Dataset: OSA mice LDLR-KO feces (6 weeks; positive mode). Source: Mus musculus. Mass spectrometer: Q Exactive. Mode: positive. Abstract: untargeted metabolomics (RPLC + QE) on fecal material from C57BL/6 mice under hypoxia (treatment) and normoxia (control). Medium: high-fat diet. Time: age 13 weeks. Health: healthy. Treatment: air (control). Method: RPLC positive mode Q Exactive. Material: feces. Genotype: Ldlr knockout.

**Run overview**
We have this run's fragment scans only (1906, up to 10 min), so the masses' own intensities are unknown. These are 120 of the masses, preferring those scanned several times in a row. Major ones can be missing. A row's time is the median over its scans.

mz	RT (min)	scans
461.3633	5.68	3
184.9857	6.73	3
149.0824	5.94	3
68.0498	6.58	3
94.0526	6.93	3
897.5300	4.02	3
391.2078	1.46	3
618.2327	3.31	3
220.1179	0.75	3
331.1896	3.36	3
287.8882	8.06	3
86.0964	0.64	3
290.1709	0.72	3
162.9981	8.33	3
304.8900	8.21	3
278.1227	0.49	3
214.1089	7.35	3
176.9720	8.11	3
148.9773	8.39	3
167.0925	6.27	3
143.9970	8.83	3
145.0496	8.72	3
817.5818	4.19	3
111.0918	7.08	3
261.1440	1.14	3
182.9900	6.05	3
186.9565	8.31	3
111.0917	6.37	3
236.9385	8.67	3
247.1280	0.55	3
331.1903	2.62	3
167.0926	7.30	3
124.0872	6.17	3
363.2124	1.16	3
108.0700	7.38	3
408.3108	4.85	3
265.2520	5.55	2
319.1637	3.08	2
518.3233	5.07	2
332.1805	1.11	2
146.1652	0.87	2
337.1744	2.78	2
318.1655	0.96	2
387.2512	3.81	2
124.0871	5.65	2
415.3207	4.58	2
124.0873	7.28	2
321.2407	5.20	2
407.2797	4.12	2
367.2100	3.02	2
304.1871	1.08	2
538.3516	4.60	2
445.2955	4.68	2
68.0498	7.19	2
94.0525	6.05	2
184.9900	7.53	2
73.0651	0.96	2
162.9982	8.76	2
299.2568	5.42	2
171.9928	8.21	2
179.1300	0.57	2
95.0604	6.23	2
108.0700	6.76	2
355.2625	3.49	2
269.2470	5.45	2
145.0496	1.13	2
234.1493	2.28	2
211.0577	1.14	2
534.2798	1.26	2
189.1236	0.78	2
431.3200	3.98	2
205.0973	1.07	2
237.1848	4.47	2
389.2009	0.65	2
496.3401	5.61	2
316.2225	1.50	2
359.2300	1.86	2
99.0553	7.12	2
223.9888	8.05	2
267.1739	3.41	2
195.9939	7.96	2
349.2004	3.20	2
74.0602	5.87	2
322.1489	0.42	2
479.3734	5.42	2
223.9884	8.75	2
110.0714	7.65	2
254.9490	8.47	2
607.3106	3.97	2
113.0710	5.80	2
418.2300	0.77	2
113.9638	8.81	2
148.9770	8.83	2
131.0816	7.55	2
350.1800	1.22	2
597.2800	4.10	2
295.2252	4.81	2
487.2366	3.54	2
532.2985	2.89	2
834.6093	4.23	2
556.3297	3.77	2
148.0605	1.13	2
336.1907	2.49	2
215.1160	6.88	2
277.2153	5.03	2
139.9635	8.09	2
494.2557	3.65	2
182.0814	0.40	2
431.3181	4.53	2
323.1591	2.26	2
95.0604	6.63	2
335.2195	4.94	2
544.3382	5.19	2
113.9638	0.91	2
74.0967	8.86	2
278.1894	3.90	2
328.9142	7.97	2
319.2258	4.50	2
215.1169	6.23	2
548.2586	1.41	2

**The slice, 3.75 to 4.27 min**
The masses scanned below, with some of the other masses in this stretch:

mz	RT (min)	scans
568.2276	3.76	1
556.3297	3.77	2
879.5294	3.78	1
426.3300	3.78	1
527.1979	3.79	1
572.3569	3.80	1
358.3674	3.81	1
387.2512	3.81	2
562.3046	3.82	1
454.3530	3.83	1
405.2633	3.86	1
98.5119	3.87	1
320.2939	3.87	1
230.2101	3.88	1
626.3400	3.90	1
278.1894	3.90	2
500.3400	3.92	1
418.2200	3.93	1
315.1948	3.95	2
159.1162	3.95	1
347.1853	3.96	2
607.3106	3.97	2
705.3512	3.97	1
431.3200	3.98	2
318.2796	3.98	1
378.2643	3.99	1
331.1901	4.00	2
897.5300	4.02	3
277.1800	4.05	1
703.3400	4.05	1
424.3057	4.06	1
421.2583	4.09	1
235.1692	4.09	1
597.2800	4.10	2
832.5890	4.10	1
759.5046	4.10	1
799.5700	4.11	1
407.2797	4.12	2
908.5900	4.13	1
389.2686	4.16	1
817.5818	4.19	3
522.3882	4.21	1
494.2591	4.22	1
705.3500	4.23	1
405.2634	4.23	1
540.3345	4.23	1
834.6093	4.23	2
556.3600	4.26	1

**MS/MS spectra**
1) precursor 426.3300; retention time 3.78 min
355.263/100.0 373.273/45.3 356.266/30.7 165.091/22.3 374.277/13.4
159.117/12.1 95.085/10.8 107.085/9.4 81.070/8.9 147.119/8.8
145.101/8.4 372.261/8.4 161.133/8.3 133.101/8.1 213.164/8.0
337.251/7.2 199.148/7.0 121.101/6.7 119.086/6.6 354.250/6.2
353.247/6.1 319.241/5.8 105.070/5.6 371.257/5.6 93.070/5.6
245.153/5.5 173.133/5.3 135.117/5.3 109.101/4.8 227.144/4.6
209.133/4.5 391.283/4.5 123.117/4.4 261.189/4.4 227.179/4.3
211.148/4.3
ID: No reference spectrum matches. No confident formula. Small ions: 173.133 C13H17+, 161.133 C12H17+, 159.117 C12H15+, 145.101 C11H13+, 135.117 C10H15+, 133.101 C10H13+, 121.101 C9H13+, 119.086 C9H11+, 107.085 C8H11+, 105.070 C8H9+, 95.085 C7H11+, 93.070 C7H9+, 81.070 C6H9+.

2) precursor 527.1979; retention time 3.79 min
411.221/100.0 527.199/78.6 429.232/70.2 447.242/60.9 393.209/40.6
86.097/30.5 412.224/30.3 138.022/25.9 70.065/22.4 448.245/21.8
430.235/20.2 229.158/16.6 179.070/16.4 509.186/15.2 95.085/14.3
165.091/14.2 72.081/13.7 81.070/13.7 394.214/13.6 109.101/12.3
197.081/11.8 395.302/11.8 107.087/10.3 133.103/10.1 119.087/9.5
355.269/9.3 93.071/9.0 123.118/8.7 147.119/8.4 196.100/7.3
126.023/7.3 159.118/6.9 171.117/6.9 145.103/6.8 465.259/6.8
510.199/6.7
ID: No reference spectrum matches. Candidate ion formulas, none certain: C31H31N2O4S+, score 0.17; C23H35N4O6S2+, score 0.09. Mass differences fit H2O to 509.186, SO3 to 447.242. Small ions: 171.117 C13H15+, 159.118 C12H15+, 109.101 C8H13+, 107.087 C8H11+, 95.085 C7H11+, 93.071 C7H9+, 86.097 C5H12N+, 81.070 C6H9+, 72.081 C4H10N+, 70.065 C4H8N+.

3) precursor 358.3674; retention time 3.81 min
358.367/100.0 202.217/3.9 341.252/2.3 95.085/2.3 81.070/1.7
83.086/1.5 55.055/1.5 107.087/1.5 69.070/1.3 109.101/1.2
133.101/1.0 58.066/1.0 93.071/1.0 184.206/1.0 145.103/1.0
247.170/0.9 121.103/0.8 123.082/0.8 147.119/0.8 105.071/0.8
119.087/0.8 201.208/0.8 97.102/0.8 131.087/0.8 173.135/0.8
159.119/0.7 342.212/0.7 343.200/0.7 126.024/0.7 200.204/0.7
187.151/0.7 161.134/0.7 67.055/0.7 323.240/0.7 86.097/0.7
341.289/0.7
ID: Best ion formula, uncertain: C22H48NO2+.
Possible structures for C22H48NO2 [M]+ (probability): C[N+](C)(CCCCCCCCCCO)CCCCCCCCCCO (in silico), p=0.13 | other, p=0.87
Assigned peaks: 358.367 precursor | 202.217 C12H28NO+ (loss of C10H20O) | 184.206 C12H26N+ (loss of C10H22O2) | 109.101 C8H13+ | 107.087 C8H11+ | 97.102 C7H13+ | 95.085 C7H11+ | 93.071 C7H9+ | 86.097 C5H12N+ | 83.086 C6H11+ | 81.070 C6H9+ | 69.070 C5H9+ | 67.055 C5H7+ | 58.066 C3H8N+ | 55.055 C4H7+

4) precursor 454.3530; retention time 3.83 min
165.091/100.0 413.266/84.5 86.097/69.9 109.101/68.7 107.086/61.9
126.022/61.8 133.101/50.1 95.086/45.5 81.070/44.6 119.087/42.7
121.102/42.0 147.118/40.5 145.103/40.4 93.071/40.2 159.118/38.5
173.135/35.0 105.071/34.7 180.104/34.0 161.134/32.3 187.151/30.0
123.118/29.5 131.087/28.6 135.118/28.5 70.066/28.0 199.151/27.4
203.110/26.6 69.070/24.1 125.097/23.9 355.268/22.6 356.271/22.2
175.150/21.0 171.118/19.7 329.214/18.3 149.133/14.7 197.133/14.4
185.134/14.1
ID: Best ion formula, uncertain: C26H48NO5+.
Assigned peaks: 197.133 C15H17+ | 185.134 C14H17+ | 171.118 C13H15+ | 165.091 C10H13O2+ | 149.133 C11H17+ | 133.101 C10H13+ | 121.102 C9H13+ | 109.101 C8H13+ | 107.086 C8H11+ | 105.071 C8H9+ | 95.086 C7H11+ | 93.071 C7H9+ | 81.070 C6H9+ | 69.070 C5H9+

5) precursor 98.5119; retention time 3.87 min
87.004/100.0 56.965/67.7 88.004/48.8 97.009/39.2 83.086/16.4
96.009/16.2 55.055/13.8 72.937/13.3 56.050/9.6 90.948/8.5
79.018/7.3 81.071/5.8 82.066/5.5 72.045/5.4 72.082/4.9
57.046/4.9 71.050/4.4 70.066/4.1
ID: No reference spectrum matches. No confident formula.

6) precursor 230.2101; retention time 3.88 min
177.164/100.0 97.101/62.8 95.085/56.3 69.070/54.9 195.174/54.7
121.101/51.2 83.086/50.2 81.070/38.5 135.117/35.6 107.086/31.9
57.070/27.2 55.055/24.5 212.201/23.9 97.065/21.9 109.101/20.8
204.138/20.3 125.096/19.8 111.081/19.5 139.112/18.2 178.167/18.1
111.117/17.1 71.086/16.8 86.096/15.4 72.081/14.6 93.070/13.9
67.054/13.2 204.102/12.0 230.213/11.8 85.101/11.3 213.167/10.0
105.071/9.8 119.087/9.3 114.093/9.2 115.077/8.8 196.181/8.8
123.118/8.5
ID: Likely formula C13H27NO2 ([M+H]+, ion C13H28NO2+). Likely class: Fatty Acyls.
Possible structures for C13H27NO2 [M+H]+ (probability): NC(=O)CCCCCCCCCCCCO (in silico), p=0.07 | 13-amino-tridecanoic acid, NCCCCCCCCCCCCC(=O)O, p=0.05 | 12-aminotridecanoic acid, CC(N)CCCCCCCCCCC(=O)O, p=0.05 | other, p=0.83
Assigned peaks: 230.213 precursor | 212.201 C13H26NO+ (loss of H2O) | 195.174 C13H23O+ (loss of H2O + NH3) | 177.164 C13H21+ (loss of 2 H2O + NH3) | 135.117 C10H15+ | 125.096 C8H13O+ | 121.101 C9H13+ | 119.087 C9H11+ | 114.093 C6H12NO+ (loss of C7H16O) | 111.117 C8H15+ (loss of C5H13NO2) | 111.081 C7H11O+ | 109.101 C8H13+ | 107.086 C8H11+ | 105.071 C8H9+ | 97.101 C7H13+ (loss of C6H15NO2) | 97.065 C6H9O+ | 95.085 C7H11+ | 93.070 C7H9+ | 86.096 C5H12N+ (loss of C8H16O2) | 85.101 C6H13+ (loss of C7H15NO2) | 83.086 C6H11+ (loss of C7H17NO2) | 81.070 C6H9+ | 72.081 C4H10N+ (loss of C9H18O2) | 71.086 C5H11+ (loss of C8H17NO2) | 69.070 C5H9+ (loss of C8H19NO2) | 67.054 C5H7+ | 57.070 C4H9+ (loss of C9H19NO2) | 55.055 C4H7+ (loss of C9H21NO2)

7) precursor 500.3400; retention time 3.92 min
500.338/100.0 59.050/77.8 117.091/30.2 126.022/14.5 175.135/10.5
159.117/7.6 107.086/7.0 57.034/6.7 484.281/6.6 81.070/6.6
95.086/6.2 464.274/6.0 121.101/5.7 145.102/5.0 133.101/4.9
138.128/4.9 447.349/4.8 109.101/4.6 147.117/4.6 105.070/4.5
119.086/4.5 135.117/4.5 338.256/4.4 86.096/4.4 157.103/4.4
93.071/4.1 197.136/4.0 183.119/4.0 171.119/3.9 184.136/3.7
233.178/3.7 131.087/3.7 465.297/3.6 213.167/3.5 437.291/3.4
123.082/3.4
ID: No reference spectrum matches. Candidate ion formulas, none certain: C27H50NO5S+, score 0.50. Assuming C27H50NO5S+: assigned product ions: 213.167 C13H25S+, 197.136 C12H21S+, 183.119 C11H19S+, 171.119 C10H19S+, 159.117 C12H15+, 157.103 C9H17S+, 147.117 C11H15+, 145.102 C11H13+, 138.128 C9H16N+, 135.117 C10H15+, 133.101 C10H13+, 126.022 C2H8NO3S+, 121.101 C9H13+, 119.086 C9H11+, 117.091 C6H13O2+, 109.101 C8H13+, 107.086 C8H11+, 105.070 C8H9+, 95.086 C7H11+, 93.071 C7H9+, 86.096 C5H12N+, 81.070 C6H9+, 59.050 C3H7O+, 57.034 C3H5O+.

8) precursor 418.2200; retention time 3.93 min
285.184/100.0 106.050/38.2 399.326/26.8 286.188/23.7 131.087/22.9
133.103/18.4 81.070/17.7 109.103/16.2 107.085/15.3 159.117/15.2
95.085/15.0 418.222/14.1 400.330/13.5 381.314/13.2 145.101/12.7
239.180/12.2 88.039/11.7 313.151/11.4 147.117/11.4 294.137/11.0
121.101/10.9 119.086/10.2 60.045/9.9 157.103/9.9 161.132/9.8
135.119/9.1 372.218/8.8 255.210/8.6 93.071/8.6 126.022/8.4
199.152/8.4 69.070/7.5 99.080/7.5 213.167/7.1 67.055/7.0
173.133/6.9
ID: Best ion formula, uncertain: C23H32NO6+.
Assigned peaks: 418.222 precursor | 372.218 C22H30NO4+ (loss of CH2O2) | 285.184 C19H25O2+ (loss of C4H7NO4) | 255.210 C19H27+ (loss of C4H5NO6) | 239.180 C18H23+ (loss of C5H9NO6) | 173.133 C13H17+ | 161.132 C12H17+ | 159.117 C12H15+ | 147.117 C11H15+ | 145.101 C11H13+ | 121.101 C9H13+ | 119.086 C9H11+ | 107.085 C8H11+ | 106.050 C3H8NO3+ | 99.080 C6H11O+ | 95.085 C7H11+ | 93.071 C7H9+ | 88.039 C3H6NO2+ | 81.070 C6H9+ | 69.070 C5H9+ | 67.055 C5H7+ | 60.045 C2H6NO+

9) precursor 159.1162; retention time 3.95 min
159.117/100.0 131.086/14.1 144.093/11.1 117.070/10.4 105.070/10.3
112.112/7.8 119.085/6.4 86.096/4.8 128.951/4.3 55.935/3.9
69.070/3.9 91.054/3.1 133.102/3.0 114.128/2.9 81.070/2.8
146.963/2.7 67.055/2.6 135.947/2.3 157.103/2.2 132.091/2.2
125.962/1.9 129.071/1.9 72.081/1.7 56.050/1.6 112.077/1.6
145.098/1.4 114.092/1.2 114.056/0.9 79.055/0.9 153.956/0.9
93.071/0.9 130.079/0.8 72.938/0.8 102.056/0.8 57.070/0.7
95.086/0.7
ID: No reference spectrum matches. No confident formula. Mass differences fit C2H4 to 131.086, C3H6 to 117.070, C5H8 to 91.054, C6H6 to 81.070. Small ions: 133.102 C10H13+, 131.086 C10H11+, 119.085 C9H11+, 117.070 C9H9+, 105.070 C8H9+, 93.071 C7H9+, 91.054 C7H7+, 81.070 C6H9+, 79.055 C6H7+, 69.070 C5H9+, 67.055 C5H7+, 57.070 C4H9+.

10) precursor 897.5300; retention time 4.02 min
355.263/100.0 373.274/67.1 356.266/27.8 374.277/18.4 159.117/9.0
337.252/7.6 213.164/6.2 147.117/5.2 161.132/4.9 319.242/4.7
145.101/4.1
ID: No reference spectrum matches. No confident formula. Small ions: 159.117 C12H15+, 147.117 C11H15+.

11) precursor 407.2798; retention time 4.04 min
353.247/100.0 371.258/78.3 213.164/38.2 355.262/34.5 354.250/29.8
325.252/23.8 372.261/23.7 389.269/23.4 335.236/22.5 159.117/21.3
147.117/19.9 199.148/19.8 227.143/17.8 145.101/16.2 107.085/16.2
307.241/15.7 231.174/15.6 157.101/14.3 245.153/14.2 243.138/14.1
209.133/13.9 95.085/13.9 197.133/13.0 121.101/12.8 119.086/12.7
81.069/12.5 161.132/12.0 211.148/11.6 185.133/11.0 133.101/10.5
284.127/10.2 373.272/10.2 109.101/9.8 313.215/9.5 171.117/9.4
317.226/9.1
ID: Level 3: C24H38O5 | [M+H]+ | 3-alpha-7-beta-12-keto or isomer | CC(CCC(=O)O)C1CCC2C3C(O)CC4CC(O)CCC4(C)C3CC(=O)C12C.
Assigned peaks: 389.269 C24H37O4+ (loss of H2O) | 371.258 C24H35O3+ (loss of 2 H2O) | 353.247 C24H33O2+ (loss of 3 H2O) | 335.236 C24H31O+ | 325.252 C23H33O+ | 317.226 C24H29+ | 307.241 C23H31+ | 245.153 C16H21O2+ (loss of C8H18O3) | 231.174 C16H23O+ (loss of C8H16O4) | 213.164 C16H21+ (loss of C8H18O5) | 211.148 C16H19+ | 209.133 C16H17+ | 199.148 C15H19+ | 197.133 C15H17+ | 185.133 C14H17+ | 171.117 C13H15+ | 161.132 C12H17+ | 159.117 C12H15+ | 157.101 C12H13+ | 147.117 C11H15+ | 145.101 C11H13+ | 133.101 C10H13+ | 121.101 C9H13+ | 119.086 C9H11+ | 107.085 C8H11+

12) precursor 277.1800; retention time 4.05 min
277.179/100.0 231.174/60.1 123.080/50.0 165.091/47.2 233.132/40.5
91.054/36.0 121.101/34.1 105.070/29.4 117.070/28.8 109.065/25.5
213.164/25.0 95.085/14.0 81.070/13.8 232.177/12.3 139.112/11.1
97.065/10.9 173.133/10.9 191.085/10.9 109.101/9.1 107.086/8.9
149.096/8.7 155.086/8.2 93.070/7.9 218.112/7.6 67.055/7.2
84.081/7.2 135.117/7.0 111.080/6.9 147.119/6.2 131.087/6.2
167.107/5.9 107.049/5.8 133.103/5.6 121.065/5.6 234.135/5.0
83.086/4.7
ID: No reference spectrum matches. No confident formula. Mass differences fit CH2O2 to 231.174, CH2O2 + H2O to 213.164. Small ions: 173.133 C13H17+, 135.117 C10H15+, 121.101 C9H13+, 117.070 C9H9+, 109.101 C8H13+, 107.086 C8H11+, 105.070 C8H9+, 95.085 C7H11+, 93.070 C7H9+, 91.054 C7H7+, 84.081 C5H10N+, 83.086 C6H11+, 81.070 C6H9+, 67.055 C5H7+.

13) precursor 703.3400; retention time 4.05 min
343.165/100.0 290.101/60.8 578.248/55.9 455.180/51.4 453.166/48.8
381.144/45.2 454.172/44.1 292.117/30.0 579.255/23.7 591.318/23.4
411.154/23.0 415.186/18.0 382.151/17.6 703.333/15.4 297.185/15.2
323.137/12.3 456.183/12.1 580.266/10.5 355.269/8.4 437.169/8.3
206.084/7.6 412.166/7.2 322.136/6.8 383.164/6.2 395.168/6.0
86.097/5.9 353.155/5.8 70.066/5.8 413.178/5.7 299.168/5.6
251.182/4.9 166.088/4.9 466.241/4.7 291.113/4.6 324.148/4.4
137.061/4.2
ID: Likely formula C38H46N4O9 ([M+H]+, ion C38H47N4O9+).
Assigned peaks: 703.333 precursor | 591.318 C33H43N4O6+ (loss of C5H4O3) | 579.255 C33H39O9+ (loss of C5H8N4) | 578.248 C31H36N3O8+ (loss of C7H11NO) | 453.166 C24H25N2O7+ | 415.186 C22H27N2O6+ | 412.166 C25H22N3O3+ | 395.168 C20H27O8+ | 383.164 C26H23O3+ | 382.151 C18H24NO8+ | 381.144 C21H21N2O5+ | 355.269 C18H35N4O3+ | 343.165 C19H23N2O4+ | 324.148 C22H18N3+ | 297.185 C20H25O2+ | 292.117 C15H18NO5+ | 290.101 C15H16NO5+ | 137.061 C8H9O2+ | 86.097 C5H12N+ | 70.066 C4H8N+

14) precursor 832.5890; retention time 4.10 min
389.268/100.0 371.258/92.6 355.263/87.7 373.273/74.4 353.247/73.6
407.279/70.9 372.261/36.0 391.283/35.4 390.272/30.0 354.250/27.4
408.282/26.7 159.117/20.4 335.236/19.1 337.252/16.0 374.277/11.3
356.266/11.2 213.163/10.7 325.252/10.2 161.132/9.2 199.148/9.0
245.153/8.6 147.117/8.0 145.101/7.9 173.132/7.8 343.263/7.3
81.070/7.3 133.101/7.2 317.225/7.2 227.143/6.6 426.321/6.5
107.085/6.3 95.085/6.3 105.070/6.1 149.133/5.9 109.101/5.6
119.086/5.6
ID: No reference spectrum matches. No confident formula. Small ions: 173.132 C13H17+, 161.132 C12H17+, 159.117 C12H15+, 149.133 C11H17+, 147.117 C11H15+, 145.101 C11H13+, 133.101 C10H13+, 119.086 C9H11+, 109.101 C8H13+, 107.085 C8H11+, 105.070 C8H9+, 95.085 C7H11+, 81.070 C6H9+.

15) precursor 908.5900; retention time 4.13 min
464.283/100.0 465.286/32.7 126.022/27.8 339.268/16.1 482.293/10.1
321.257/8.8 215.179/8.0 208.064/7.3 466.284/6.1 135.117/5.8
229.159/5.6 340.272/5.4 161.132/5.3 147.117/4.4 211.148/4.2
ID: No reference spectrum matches. No confident formula. Small ions: 161.132 C12H17+, 135.117 C10H15+.

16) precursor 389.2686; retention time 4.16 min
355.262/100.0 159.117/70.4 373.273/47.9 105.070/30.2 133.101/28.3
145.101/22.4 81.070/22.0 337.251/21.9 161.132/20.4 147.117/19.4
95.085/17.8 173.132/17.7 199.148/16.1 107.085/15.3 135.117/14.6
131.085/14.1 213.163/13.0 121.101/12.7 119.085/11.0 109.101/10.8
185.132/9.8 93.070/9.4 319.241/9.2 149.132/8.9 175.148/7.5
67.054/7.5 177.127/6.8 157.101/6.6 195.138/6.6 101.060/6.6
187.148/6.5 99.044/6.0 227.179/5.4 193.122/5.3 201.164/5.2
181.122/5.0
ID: Appears at about the same time as scan 11, and the two masses fit one molecule, C24H38O5, as [M+H]+ there and [M+H-H2O]+ here. So this ion is probably C24H37O4+.
Assigned peaks: 227.179 C17H23+ (loss of C7H14O4) | 213.163 C16H21+ (loss of C8H16O4) | 201.164 C15H21+ (loss of C9H16O4) | 199.148 C15H19+ (loss of C9H18O4) | 195.138 C12H19O2+ (loss of C12H18O2) | 193.122 C12H17O2+ (loss of C12H20O2) | 187.148 C14H19+ | 185.132 C14H17+ | 181.122 C11H17O2+ | 177.127 C12H17O+ | 175.148 C13H19+ | 173.132 C13H17+ | 161.132 C12H17+ | 159.117 C12H15+ | 157.101 C12H13+ | 149.132 C11H17+ | 147.117 C11H15+ | 145.101 C11H13+ | 135.117 C10H15+ | 133.101 C10H13+ | 131.085 C10H11+ | 121.101 C9H13+ | 119.085 C9H11+ | 109.101 C8H13+ | 107.085 C8H11+ | 105.070 C8H9+ | 101.060 C5H9O2+ | 99.044 C5H7O2+ | 95.085 C7H11+ | 93.070 C7H9+ | 81.070 C6H9+ | 67.054 C5H7+

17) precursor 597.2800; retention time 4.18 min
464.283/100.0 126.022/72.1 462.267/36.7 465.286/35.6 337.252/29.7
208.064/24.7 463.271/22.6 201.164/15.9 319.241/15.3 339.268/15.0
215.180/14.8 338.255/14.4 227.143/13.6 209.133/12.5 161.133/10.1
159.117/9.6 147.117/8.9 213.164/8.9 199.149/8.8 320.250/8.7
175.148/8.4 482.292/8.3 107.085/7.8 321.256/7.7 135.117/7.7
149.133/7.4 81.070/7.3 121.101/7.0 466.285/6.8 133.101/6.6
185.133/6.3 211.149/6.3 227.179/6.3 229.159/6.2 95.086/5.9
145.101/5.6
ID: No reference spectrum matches. No confident formula. Small ions: 161.133 C12H17+, 159.117 C12H15+, 149.133 C11H17+, 147.117 C11H15+, 145.101 C11H13+, 135.117 C10H15+, 133.101 C10H13+, 121.101 C9H13+, 107.085 C8H11+, 95.086 C7H11+, 81.070 C6H9+.

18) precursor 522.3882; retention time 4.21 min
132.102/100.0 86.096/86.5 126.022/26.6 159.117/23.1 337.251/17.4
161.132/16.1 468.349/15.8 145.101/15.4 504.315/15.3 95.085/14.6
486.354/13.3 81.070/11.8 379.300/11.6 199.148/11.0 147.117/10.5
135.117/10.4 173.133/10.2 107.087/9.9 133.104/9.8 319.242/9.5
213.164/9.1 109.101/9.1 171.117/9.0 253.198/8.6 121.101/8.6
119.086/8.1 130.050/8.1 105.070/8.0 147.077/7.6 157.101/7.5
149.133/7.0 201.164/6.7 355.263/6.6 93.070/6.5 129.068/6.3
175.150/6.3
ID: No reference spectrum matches. Candidate ion formulas, none certain: C27H57NO6P+, score 0.12. Small ions: 173.133 C13H17+, 171.117 C13H15+, 161.132 C12H17+, 159.117 C12H15+, 157.101 C12H13+, 149.133 C11H17+, 147.117 C11H15+, 145.101 C11H13+, 135.117 C10H15+, 130.050 C5H8NO3+, 121.101 C9H13+, 119.086 C9H11+, 109.101 C8H13+, 107.087 C8H11+, 105.070 C8H9+, 95.085 C7H11+, 93.070 C7H9+, 86.096 C5H12N+, 81.070 C6H9+.

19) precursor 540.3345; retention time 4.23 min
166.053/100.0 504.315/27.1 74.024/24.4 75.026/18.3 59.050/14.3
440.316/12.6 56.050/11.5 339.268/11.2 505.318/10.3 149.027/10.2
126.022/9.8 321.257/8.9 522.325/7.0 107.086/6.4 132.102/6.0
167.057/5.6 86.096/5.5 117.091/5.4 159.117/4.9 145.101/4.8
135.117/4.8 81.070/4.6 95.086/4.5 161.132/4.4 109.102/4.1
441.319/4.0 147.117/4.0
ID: Best ion formula, uncertain: C29H50NO6S+.
Assigned peaks: 522.325 C29H48NO5S+ (loss of H2O) | 504.315 C29H46NO4S+ (loss of 2 H2O) | 440.316 C28H42NO3+ | 339.268 C24H35O+ | 166.053 C5H12NO3S+ | 161.132 C12H17+ | 159.117 C12H15+ | 149.027 C5H9O3S+ | 147.117 C11H15+ | 145.101 C11H13+ | 135.117 C10H15+ | 132.102 C6H14NO2+ | 126.022 C2H8NO3S+ | 117.091 C6H13O2+ | 109.102 C8H13+ | 107.086 C8H11+ | 95.086 C7H11+ | 86.096 C5H12N+ | 81.070 C6H9+ | 75.026 C3H7S+ | 74.024 C2H4NO2+ | 59.050 C3H7O+ | 56.050 C3H6N+

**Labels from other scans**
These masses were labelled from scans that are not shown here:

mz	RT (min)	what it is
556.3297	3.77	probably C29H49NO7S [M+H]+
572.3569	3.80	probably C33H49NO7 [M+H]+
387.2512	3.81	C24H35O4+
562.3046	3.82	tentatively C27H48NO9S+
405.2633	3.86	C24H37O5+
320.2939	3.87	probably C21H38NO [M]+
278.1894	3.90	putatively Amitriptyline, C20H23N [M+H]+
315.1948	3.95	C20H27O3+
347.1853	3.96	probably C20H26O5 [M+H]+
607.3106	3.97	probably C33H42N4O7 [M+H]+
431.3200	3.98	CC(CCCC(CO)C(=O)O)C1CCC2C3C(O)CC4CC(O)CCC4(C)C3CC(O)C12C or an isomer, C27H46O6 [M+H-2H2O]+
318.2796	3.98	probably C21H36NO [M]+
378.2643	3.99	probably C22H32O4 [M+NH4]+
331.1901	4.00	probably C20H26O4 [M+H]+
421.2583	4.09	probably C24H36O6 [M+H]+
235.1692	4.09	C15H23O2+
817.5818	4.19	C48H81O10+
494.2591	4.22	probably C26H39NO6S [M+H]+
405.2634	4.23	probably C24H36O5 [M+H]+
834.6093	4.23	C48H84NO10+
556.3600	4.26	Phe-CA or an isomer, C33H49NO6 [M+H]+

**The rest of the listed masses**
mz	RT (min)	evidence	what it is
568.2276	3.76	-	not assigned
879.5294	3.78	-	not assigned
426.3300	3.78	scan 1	not assigned
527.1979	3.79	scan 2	not assigned
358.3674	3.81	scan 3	tentatively C22H48NO2+
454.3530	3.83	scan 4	tentatively C26H48NO5+
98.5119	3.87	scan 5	not assigned
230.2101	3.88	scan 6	probably C13H27NO2 [M+H]+
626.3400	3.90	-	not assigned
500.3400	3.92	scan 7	not assigned
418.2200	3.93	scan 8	tentatively C23H32NO6+
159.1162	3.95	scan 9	not assigned
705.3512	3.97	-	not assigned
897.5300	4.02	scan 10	not assigned
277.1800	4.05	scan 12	not assigned
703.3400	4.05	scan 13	probably C38H46N4O9 [M+H]+
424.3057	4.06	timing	probably [M+NH4]+ of the molecule that gives 407.2797 (tentatively 3-alpha-7-beta-12-keto or an isomer)
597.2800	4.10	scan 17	not assigned
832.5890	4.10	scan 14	not assigned
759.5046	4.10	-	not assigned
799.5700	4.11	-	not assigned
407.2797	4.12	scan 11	tentatively 3-alpha-7-beta-12-keto or an isomer, C24H38O5 [M+H]+
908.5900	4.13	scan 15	not assigned
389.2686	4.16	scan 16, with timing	probably [M+H-H2O]+ of the molecule that gives 407.2797 (tentatively 3-alpha-7-beta-12-keto or an isomer)
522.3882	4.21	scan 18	not assigned
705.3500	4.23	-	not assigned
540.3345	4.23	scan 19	tentatively C29H50NO6S+

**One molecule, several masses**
- At 4.12 min, 3 masses probably come from one molecule, tentatively 3-alpha-7-beta-12-keto or an isomer (C24H38O5): 407.2797 [M+H]+, 424.3057 [M+NH4]+ and 389.2686 [M+H-H2O]+.